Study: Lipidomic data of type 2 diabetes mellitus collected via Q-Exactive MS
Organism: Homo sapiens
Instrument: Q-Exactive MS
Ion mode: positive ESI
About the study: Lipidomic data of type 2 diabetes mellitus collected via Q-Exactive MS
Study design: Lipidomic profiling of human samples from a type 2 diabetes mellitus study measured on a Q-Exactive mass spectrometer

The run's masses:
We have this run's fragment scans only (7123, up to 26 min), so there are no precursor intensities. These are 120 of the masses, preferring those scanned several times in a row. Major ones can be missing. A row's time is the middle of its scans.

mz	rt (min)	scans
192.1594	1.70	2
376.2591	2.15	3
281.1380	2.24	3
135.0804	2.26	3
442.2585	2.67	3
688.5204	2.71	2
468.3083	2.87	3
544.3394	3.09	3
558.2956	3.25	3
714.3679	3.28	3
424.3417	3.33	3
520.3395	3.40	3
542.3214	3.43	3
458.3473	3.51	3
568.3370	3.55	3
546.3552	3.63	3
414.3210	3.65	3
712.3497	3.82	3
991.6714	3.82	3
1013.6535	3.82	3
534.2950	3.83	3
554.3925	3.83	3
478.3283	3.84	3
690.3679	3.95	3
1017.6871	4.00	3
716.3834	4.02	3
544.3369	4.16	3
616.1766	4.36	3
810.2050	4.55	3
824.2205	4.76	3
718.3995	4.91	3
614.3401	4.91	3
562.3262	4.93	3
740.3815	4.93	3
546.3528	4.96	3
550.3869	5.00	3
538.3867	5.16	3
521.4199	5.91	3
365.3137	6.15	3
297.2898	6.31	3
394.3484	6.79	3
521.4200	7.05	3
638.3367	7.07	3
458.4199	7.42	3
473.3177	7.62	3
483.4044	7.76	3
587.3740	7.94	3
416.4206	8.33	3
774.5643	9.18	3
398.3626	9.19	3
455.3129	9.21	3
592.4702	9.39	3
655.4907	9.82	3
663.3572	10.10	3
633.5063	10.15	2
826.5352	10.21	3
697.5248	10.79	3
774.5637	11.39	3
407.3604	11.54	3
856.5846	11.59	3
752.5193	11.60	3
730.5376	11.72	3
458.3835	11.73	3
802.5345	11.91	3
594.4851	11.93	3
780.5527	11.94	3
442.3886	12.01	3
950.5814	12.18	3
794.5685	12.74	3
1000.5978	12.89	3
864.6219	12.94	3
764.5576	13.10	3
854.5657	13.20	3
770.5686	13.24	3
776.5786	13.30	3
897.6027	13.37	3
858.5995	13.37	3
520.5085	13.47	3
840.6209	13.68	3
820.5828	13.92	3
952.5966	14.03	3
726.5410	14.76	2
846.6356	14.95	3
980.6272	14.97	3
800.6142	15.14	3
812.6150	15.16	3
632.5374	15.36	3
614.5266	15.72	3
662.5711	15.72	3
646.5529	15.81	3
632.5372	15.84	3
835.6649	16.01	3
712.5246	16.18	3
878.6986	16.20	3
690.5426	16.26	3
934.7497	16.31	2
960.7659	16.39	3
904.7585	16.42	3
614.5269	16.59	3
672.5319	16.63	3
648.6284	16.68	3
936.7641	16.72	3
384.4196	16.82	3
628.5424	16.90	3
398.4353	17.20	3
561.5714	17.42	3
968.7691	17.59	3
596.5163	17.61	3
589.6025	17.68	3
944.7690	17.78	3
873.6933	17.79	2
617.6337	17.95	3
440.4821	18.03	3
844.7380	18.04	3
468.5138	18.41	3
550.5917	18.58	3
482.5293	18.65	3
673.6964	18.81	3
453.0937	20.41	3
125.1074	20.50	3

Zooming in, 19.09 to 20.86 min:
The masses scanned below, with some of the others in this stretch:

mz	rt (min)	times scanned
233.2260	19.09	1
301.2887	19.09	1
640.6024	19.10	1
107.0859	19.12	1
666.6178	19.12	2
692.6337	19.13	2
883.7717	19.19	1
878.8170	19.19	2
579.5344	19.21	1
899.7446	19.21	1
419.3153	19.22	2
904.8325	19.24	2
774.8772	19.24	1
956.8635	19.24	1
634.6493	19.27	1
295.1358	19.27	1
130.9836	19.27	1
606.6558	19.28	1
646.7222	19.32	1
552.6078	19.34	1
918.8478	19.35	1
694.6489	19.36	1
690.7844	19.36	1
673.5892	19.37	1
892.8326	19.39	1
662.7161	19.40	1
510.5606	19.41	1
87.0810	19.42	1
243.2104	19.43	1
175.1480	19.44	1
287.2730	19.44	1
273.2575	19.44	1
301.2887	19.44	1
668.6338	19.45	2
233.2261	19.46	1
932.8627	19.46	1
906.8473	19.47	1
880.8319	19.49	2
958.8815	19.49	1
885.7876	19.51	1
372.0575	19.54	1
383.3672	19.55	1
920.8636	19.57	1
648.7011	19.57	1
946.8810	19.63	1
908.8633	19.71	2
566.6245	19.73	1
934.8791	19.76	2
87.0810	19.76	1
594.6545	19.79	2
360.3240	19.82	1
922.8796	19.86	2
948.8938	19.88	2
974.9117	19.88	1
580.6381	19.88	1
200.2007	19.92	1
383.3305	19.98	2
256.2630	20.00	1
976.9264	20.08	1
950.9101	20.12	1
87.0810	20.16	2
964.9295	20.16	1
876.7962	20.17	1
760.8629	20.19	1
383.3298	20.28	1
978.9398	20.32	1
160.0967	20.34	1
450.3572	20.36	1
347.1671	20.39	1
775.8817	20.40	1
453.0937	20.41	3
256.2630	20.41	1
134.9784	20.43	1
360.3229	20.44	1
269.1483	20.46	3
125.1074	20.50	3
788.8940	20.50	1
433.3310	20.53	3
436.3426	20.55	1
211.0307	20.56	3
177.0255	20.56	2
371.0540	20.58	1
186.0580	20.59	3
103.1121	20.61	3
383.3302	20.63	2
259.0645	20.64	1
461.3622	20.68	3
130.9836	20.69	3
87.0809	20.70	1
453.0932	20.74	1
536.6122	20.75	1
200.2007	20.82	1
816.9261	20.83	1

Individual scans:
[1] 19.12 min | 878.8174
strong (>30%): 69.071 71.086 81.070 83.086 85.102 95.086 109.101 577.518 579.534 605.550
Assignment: Level 3: TG 52:1 | C55H104O6 | [M+NH4]+. Only the total of carbons and double bonds is known.
Peak formulas, by exact mass:
577.518 C37H69O4+
109.101 C8H13+
95.086 C7H11+
85.102 C6H13+
83.086 C6H11+
81.070 C6H9+
71.086 C5H11+
69.071 C5H9+

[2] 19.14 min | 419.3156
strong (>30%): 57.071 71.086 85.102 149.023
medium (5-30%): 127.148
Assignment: Ion C26H43O4+, likely [M+H]+ of C26H42O4; structure open. Confidence 0.99. Likely class: Benzene and substituted derivatives.
Peak formulas, by exact mass:
149.023 C8H5O3+
127.148 C9H19+
85.102 C6H13+
71.086 C5H11+
57.071 C4H9+

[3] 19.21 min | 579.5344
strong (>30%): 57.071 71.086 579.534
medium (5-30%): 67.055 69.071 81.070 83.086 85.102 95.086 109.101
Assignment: Ion C37H71O4+, likely [M+H-H2O]+ of C37H72O5; structure open. Confidence 0.86. Likely class: Glycerolipids.
Peak formulas, by exact mass:
579.534 precursor
109.101 C8H13+
95.086 C7H11+
85.102 C6H13+
83.086 C6H11+
81.070 C6H9+
71.086 C5H11+
69.071 C5H9+
67.055 C5H7+
57.071 C4H9+

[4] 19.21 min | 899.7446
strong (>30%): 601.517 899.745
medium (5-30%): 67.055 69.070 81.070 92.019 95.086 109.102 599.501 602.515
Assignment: Elutes with scan 1, and the two masses fit one molecule, C55H104O6, as [M+NH4]+ there and [M+K]+ here. So this ion is probably C55H104KO6+.
Peak formulas, by exact mass:
899.745 precursor
109.102 C8H13+
95.086 C7H11+
81.070 C6H9+
69.070 C5H9+
67.055 C5H7+

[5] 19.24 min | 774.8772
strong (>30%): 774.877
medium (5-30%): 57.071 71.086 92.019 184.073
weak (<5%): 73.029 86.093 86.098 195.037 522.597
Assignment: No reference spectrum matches. No confident formula. By mass alone: 73.029 C3H5O2+, 71.086 C5H11+.

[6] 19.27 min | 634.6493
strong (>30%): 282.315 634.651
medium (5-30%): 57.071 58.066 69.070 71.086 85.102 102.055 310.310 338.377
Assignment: Best ion formula, uncertain: C42H84NO2+. Confidence 0.78.
Peak formulas, by exact mass:
634.651 precursor
282.315 C19H40N+
102.055 C4H8NO2+
85.102 C6H13+
71.086 C5H11+
69.070 C5H9+
58.066 C3H8N+
57.071 C4H9+

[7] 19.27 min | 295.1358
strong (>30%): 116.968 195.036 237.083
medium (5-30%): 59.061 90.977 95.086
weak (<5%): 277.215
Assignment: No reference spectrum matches. No confident formula. By mass alone: 95.086 C7H11+, 59.061 C2H7N2+.

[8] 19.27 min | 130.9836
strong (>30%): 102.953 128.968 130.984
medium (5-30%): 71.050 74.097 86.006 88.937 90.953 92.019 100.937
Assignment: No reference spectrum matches. No confident formula. Precursor loses C2H4 to 102.953, C3H6 to 88.937.

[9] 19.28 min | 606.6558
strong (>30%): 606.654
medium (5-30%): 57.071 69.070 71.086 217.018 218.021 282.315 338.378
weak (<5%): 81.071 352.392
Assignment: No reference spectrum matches. No confident formula. By mass alone: 81.071 C6H9+, 71.086 C5H11+, 69.070 C5H9+.

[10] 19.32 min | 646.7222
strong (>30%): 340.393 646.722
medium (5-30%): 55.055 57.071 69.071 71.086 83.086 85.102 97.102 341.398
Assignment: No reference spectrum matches. No confident formula. By mass alone: 97.102 C7H13+, 85.102 C6H13+, 83.086 C6H11+, 71.086 C5H11+, 69.071 C5H9+.

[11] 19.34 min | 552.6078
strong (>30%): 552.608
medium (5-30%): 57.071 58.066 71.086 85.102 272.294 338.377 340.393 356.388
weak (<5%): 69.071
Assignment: Ion C37H78NO+, likely [M]+ of C37H78NO; structure open.

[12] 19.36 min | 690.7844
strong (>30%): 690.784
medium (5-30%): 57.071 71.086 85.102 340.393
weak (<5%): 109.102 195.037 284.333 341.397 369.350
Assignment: Best ion formula, uncertain: C48H100N+.

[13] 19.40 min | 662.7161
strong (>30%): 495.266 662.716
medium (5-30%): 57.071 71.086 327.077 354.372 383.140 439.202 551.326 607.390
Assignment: Best ion formula, uncertain: C45H92NO+. This scan alone may not settle the call.

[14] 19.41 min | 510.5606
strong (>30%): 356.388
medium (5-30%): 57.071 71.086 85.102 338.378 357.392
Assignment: The ion is C34H72NO+.

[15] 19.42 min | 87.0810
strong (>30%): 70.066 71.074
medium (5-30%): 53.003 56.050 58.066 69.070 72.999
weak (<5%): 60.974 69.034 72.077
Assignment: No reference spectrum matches. No confident formula. Precursor loses H2O to 69.070. By mass alone: 69.070 C5H9+, 56.050 C3H6N+.

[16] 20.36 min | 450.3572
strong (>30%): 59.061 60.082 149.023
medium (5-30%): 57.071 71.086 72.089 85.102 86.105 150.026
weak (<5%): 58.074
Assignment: Best ion formula, uncertain: C27H48NO4+. This ion alone may not settle the call. Confidence 0.81.
Peak formulas, by exact mass:
149.023 C8H5O3+
85.102 C6H13+
71.086 C5H11+
57.071 C4H9+

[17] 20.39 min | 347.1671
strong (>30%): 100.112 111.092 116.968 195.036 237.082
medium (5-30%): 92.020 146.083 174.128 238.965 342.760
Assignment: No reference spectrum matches. No confident formula. By mass alone: 111.092 C6H11N2+, 100.112 C6H14N+.

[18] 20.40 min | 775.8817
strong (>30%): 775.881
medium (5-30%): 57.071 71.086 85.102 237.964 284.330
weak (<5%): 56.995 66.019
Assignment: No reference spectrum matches. No confident formula. By mass alone: 85.102 C6H13+, 71.086 C5H11+, 57.071 C4H9+.

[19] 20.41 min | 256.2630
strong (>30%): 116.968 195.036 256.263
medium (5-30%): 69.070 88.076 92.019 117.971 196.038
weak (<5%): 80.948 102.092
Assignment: Best ion formula, uncertain: C16H34NO+. The call may need more than this one scan. Some main peaks are unassigned, so the spectrum may be mixed.

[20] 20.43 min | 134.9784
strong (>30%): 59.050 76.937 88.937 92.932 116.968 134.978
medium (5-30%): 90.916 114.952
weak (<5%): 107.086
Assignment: Likely inorganic or metal-containing ion. Confidence 0.80.

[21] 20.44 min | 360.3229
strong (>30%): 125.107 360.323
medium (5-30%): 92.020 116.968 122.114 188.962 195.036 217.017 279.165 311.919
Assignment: The ion is C22H43NNaO+. This ion alone may not settle the call.

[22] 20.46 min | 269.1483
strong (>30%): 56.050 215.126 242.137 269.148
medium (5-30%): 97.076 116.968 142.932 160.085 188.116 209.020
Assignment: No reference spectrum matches. No confident formula. Precursor loses HCN to 242.137. By mass alone: 97.076 C5H9N2+.

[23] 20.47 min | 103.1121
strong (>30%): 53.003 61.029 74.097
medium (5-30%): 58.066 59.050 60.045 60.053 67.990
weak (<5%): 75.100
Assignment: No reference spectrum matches. No confident formula. By mass alone: 74.097 C4H12N+, 59.050 C3H7O+, 58.066 C3H8N+.

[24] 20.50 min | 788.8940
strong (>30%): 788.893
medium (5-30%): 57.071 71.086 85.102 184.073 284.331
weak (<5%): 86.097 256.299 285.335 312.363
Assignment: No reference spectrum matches. No confident formula. By mass alone: 86.097 C5H12N+, 85.102 C6H13+, 71.086 C5H11+.

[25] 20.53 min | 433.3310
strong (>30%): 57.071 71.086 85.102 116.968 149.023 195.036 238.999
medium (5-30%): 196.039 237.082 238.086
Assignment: Ion C27H45O4+, likely [M+H]+ of C27H44O4; structure open. Confidence 0.93.
Ranked candidates for C27H44O4 [M+H]+:
2-O-decyl 1-O-nonyl benzene-1,2-dicarboxylate, CCCCCCCCCCOC(=O)c1ccccc1C(=O)OCCCCCCCCC 11%
CC(C)CCCCCCCOC(=O)c1ccccc1C(=O)OCCCCCCC(C)C 5%
1-O-decyl 2-O-(7-methyloctyl) benzene-1,2-dicarboxylate, CCCCCCCCCCOC(=O)c1ccccc1C(=O)OCCCCCCC(C)C 4%
something else 80%
Peak formulas, by exact mass:
149.023 C8H5O3+
85.102 C6H13+
71.086 C5H11+
57.071 C4H9+

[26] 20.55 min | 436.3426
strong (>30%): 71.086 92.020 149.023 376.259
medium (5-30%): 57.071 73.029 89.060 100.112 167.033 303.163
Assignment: Tentatively Diisononyl phthalate, CC(C)CCCCCCOC(=O)c1ccccc1C(=O)OCCCCCCC(C)C or a related isomer (C26H42O4, [M+NH4]+). Confidence 0.52. Likely class: Benzene and substituted derivatives.
Peak formulas, by exact mass:
149.023 C8H5O3+
73.029 C3H5O2+
71.086 C5H11+
57.071 C4H9+

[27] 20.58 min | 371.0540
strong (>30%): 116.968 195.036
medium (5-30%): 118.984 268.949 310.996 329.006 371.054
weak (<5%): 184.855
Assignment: Likely metal adduct ion. Confidence 0.78.

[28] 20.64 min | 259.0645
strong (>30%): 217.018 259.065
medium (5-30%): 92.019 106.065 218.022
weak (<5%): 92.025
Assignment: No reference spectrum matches. Tentative formulas, best first: C12H11N4OS+, score 0.49. Precursor loses C3H6 to 217.018. By mass alone: 106.065 C7H8N+.

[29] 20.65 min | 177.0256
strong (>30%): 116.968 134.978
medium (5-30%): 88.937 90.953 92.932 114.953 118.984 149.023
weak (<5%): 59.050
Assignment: Likely inorganic or metal-containing ion. Confidence 0.80.

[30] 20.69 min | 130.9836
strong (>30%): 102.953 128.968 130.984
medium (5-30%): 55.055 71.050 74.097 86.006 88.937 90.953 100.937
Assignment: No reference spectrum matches. No confident formula. Precursor loses C2H4 to 102.953, C3H6 to 88.937.

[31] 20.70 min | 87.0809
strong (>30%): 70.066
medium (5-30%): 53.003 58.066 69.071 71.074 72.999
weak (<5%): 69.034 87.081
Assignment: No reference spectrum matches. No confident formula. Precursor loses H2O to 69.071.

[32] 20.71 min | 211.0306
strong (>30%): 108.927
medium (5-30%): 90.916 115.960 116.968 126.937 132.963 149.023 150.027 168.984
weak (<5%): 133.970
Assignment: Likely inorganic or metal-containing ion. Confidence 0.80.

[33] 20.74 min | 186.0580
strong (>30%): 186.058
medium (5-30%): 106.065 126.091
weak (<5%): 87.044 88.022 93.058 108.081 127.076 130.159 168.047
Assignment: Best ion formula, uncertain: C8H12NO2S+. The call may need more than this one scan. Confidence 0.84.
Peak formulas, by exact mass:
186.058 precursor
168.047 C8H10NOS+ loss of H2O
127.076 C7H11O2+ loss of CHNS
126.091 C7H12NO+ loss of COS
108.081 C7H10N+ loss of CH2O2S
106.065 C7H8N+ loss of CH4O2S
93.058 C6H7N+•
88.022 C3H6NS+ loss of C5H6O2
87.044 C4H7O2+ loss of C4H5NS

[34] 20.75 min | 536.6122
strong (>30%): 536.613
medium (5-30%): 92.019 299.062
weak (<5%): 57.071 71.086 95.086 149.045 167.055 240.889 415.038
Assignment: Best ion formula, uncertain: C37H78N+.

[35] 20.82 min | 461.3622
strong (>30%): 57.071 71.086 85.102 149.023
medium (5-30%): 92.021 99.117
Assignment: Tentatively CC(C)CCCCCCCCOC(=O)c1ccccc1C(=O)OCCCCCCCC(C)C or a related isomer (C29H48O4, [M+H]+). Confidence 0.51. Likely class: Benzene and substituted derivatives.
Ranked candidates for C29H48O4 [M+H]+:
CC(C)CCCCCCCCOC(=O)c1ccccc1C(=O)OCCCCCCCC(C)C 16%
1-O-decyl 2-O-undecyl benzene-1,2-dicarboxylate, CCCCCCCCCCCOC(=O)c1ccccc1C(=O)OCCCCCCCCCC 8%
CC(C)CCCCCCCCCCOC(=O)c1ccccc1C(=O)OCCCCCC(C)C 5%
1-O-decyl 2-O-(9-methyldecyl) benzene-1,2-dicarboxylate, CCCCCCCCCCOC(=O)c1ccccc1C(=O)OCCCCCCCCC(C)C 4%
2-O-(8-methylnonyl) 1-O-undecyl benzene-1,2-dicarboxylate, CCCCCCCCCCCOC(=O)c1ccccc1C(=O)OCCCCCCCC(C)C 3%
something else 64%
Peak formulas, by exact mass:
149.023 C8H5O3+
99.117 C7H15+
85.102 C6H13+
71.086 C5H11+
57.071 C4H9+

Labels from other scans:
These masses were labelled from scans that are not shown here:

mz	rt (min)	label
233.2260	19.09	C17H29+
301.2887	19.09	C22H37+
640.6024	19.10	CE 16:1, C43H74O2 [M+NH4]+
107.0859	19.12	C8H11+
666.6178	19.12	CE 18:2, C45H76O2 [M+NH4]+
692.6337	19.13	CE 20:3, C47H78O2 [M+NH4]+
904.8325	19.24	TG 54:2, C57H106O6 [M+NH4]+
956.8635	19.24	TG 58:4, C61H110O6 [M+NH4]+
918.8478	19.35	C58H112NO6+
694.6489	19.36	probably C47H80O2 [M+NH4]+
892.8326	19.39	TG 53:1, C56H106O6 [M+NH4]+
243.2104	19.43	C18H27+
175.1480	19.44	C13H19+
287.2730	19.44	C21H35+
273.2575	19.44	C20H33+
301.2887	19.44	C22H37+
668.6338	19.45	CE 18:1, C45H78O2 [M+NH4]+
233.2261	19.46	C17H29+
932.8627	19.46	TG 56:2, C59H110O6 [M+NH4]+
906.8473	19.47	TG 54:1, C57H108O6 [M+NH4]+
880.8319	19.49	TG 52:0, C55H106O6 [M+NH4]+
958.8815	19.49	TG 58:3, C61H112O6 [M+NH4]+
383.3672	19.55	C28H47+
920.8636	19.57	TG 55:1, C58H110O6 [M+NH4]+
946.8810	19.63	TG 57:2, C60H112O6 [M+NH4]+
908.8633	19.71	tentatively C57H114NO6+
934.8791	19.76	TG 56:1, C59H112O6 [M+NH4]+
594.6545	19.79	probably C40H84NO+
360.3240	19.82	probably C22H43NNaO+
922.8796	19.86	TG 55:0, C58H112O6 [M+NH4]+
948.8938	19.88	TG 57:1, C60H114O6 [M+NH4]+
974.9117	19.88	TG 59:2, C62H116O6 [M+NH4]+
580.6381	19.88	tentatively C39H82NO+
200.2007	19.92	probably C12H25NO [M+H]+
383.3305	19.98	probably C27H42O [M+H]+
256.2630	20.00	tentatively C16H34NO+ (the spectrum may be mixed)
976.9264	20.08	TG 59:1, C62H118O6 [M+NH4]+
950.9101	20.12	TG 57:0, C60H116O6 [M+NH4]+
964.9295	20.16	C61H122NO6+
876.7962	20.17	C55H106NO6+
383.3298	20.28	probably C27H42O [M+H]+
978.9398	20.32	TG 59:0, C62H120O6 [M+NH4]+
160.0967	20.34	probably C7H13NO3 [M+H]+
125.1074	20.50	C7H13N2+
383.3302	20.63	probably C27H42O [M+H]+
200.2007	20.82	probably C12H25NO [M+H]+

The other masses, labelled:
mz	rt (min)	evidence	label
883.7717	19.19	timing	probably [M+Na]+ of the molecule that gives 878.8170 (TG 52:1)
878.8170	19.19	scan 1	TG 52:1, C55H104O6 [M+NH4]+
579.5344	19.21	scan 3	probably C37H72O5 [M+H-H2O]+
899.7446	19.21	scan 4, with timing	probably [M+K]+ of the molecule that gives 878.8170 (TG 52:1)
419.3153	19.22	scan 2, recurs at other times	probably C26H42O4 [M+H]+ (perhaps background, or a peak's tail)
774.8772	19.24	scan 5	unassigned
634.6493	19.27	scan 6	tentatively C42H84NO2+
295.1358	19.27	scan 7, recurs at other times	unassigned (perhaps background, or a peak's tail)
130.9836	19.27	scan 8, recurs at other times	unassigned (perhaps background, or a peak's tail)
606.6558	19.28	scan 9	unassigned
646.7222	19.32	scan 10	unassigned
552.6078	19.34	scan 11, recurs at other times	probably C37H78NO [M]+ (perhaps background, or a peak's tail)
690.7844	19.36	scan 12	tentatively C48H100N+
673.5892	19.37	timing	probably [M+Na]+ of the molecule that gives 668.6338 (CE 18:1)
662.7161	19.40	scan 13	tentatively C45H92NO+
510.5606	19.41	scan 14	probably C34H72NO+
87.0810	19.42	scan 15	unassigned
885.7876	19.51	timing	probably [M+Na]+ of the molecule that gives 880.8319 (TG 52:0)
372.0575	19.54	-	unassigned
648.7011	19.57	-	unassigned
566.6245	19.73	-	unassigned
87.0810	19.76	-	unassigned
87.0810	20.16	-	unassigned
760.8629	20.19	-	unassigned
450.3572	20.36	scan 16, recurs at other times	tentatively C27H48NO4+ (perhaps background, or a peak's tail)
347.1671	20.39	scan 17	unassigned
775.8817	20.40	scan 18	unassigned
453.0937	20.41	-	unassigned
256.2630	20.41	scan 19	tentatively C16H34NO+ (the spectrum may be mixed)
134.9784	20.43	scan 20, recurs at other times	probably an inorganic or metal-containing ion (perhaps background, or a peak's tail)
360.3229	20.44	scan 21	probably C22H43NNaO+
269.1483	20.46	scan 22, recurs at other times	unassigned (perhaps background, or a peak's tail)
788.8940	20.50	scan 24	unassigned
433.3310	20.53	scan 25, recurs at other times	probably C27H44O4 [M+H]+ (perhaps background, or a peak's tail)
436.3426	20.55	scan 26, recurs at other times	tentatively Diisononyl phthalate or an isomer, C26H42O4 [M+NH4]+, usually a lab contaminant (perhaps background, or a peak's tail)
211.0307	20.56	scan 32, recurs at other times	probably an inorganic or metal-containing ion (perhaps background, or a peak's tail)
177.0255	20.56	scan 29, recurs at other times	probably an inorganic or metal-containing ion (perhaps background, or a peak's tail)
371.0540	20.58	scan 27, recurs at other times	probably a metal adduct ion (perhaps background, or a peak's tail)
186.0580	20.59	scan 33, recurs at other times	tentatively C8H12NO2S+ (perhaps background, or a peak's tail)
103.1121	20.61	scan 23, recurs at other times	unassigned (perhaps background, or a peak's tail)
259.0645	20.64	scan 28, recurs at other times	unassigned (perhaps background, or a peak's tail)
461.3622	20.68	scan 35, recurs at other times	tentatively CC(C)CCCCCCCCOC(=O)c1ccccc1C(=O)OCCCCCCCC(C)C or an isomer, C29H48O4 [M+H]+, usually a lab contaminant (perhaps background, or a peak's tail)
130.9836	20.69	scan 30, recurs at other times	unassigned (perhaps background, or a peak's tail)
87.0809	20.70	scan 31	unassigned
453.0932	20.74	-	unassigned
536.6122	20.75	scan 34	tentatively C37H78N+
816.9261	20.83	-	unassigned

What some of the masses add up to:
- At 19.19 min, 3 masses probably come from one molecule, TG 52:1 (C55H104O6): 878.8170 [M+NH4]+, 883.7717 [M+Na]+ and 899.7446 [M+K]+.
- At 19.45 min, 2 masses probably come from one molecule, CE 18:1 (C45H78O2): 668.6338 [M+NH4]+ and 673.5892 [M+Na]+.
- At 19.49 min, 2 masses probably come from one molecule, TG 52:0 (C55H106O6): 880.8319 [M+NH4]+ and 885.7876 [M+Na]+.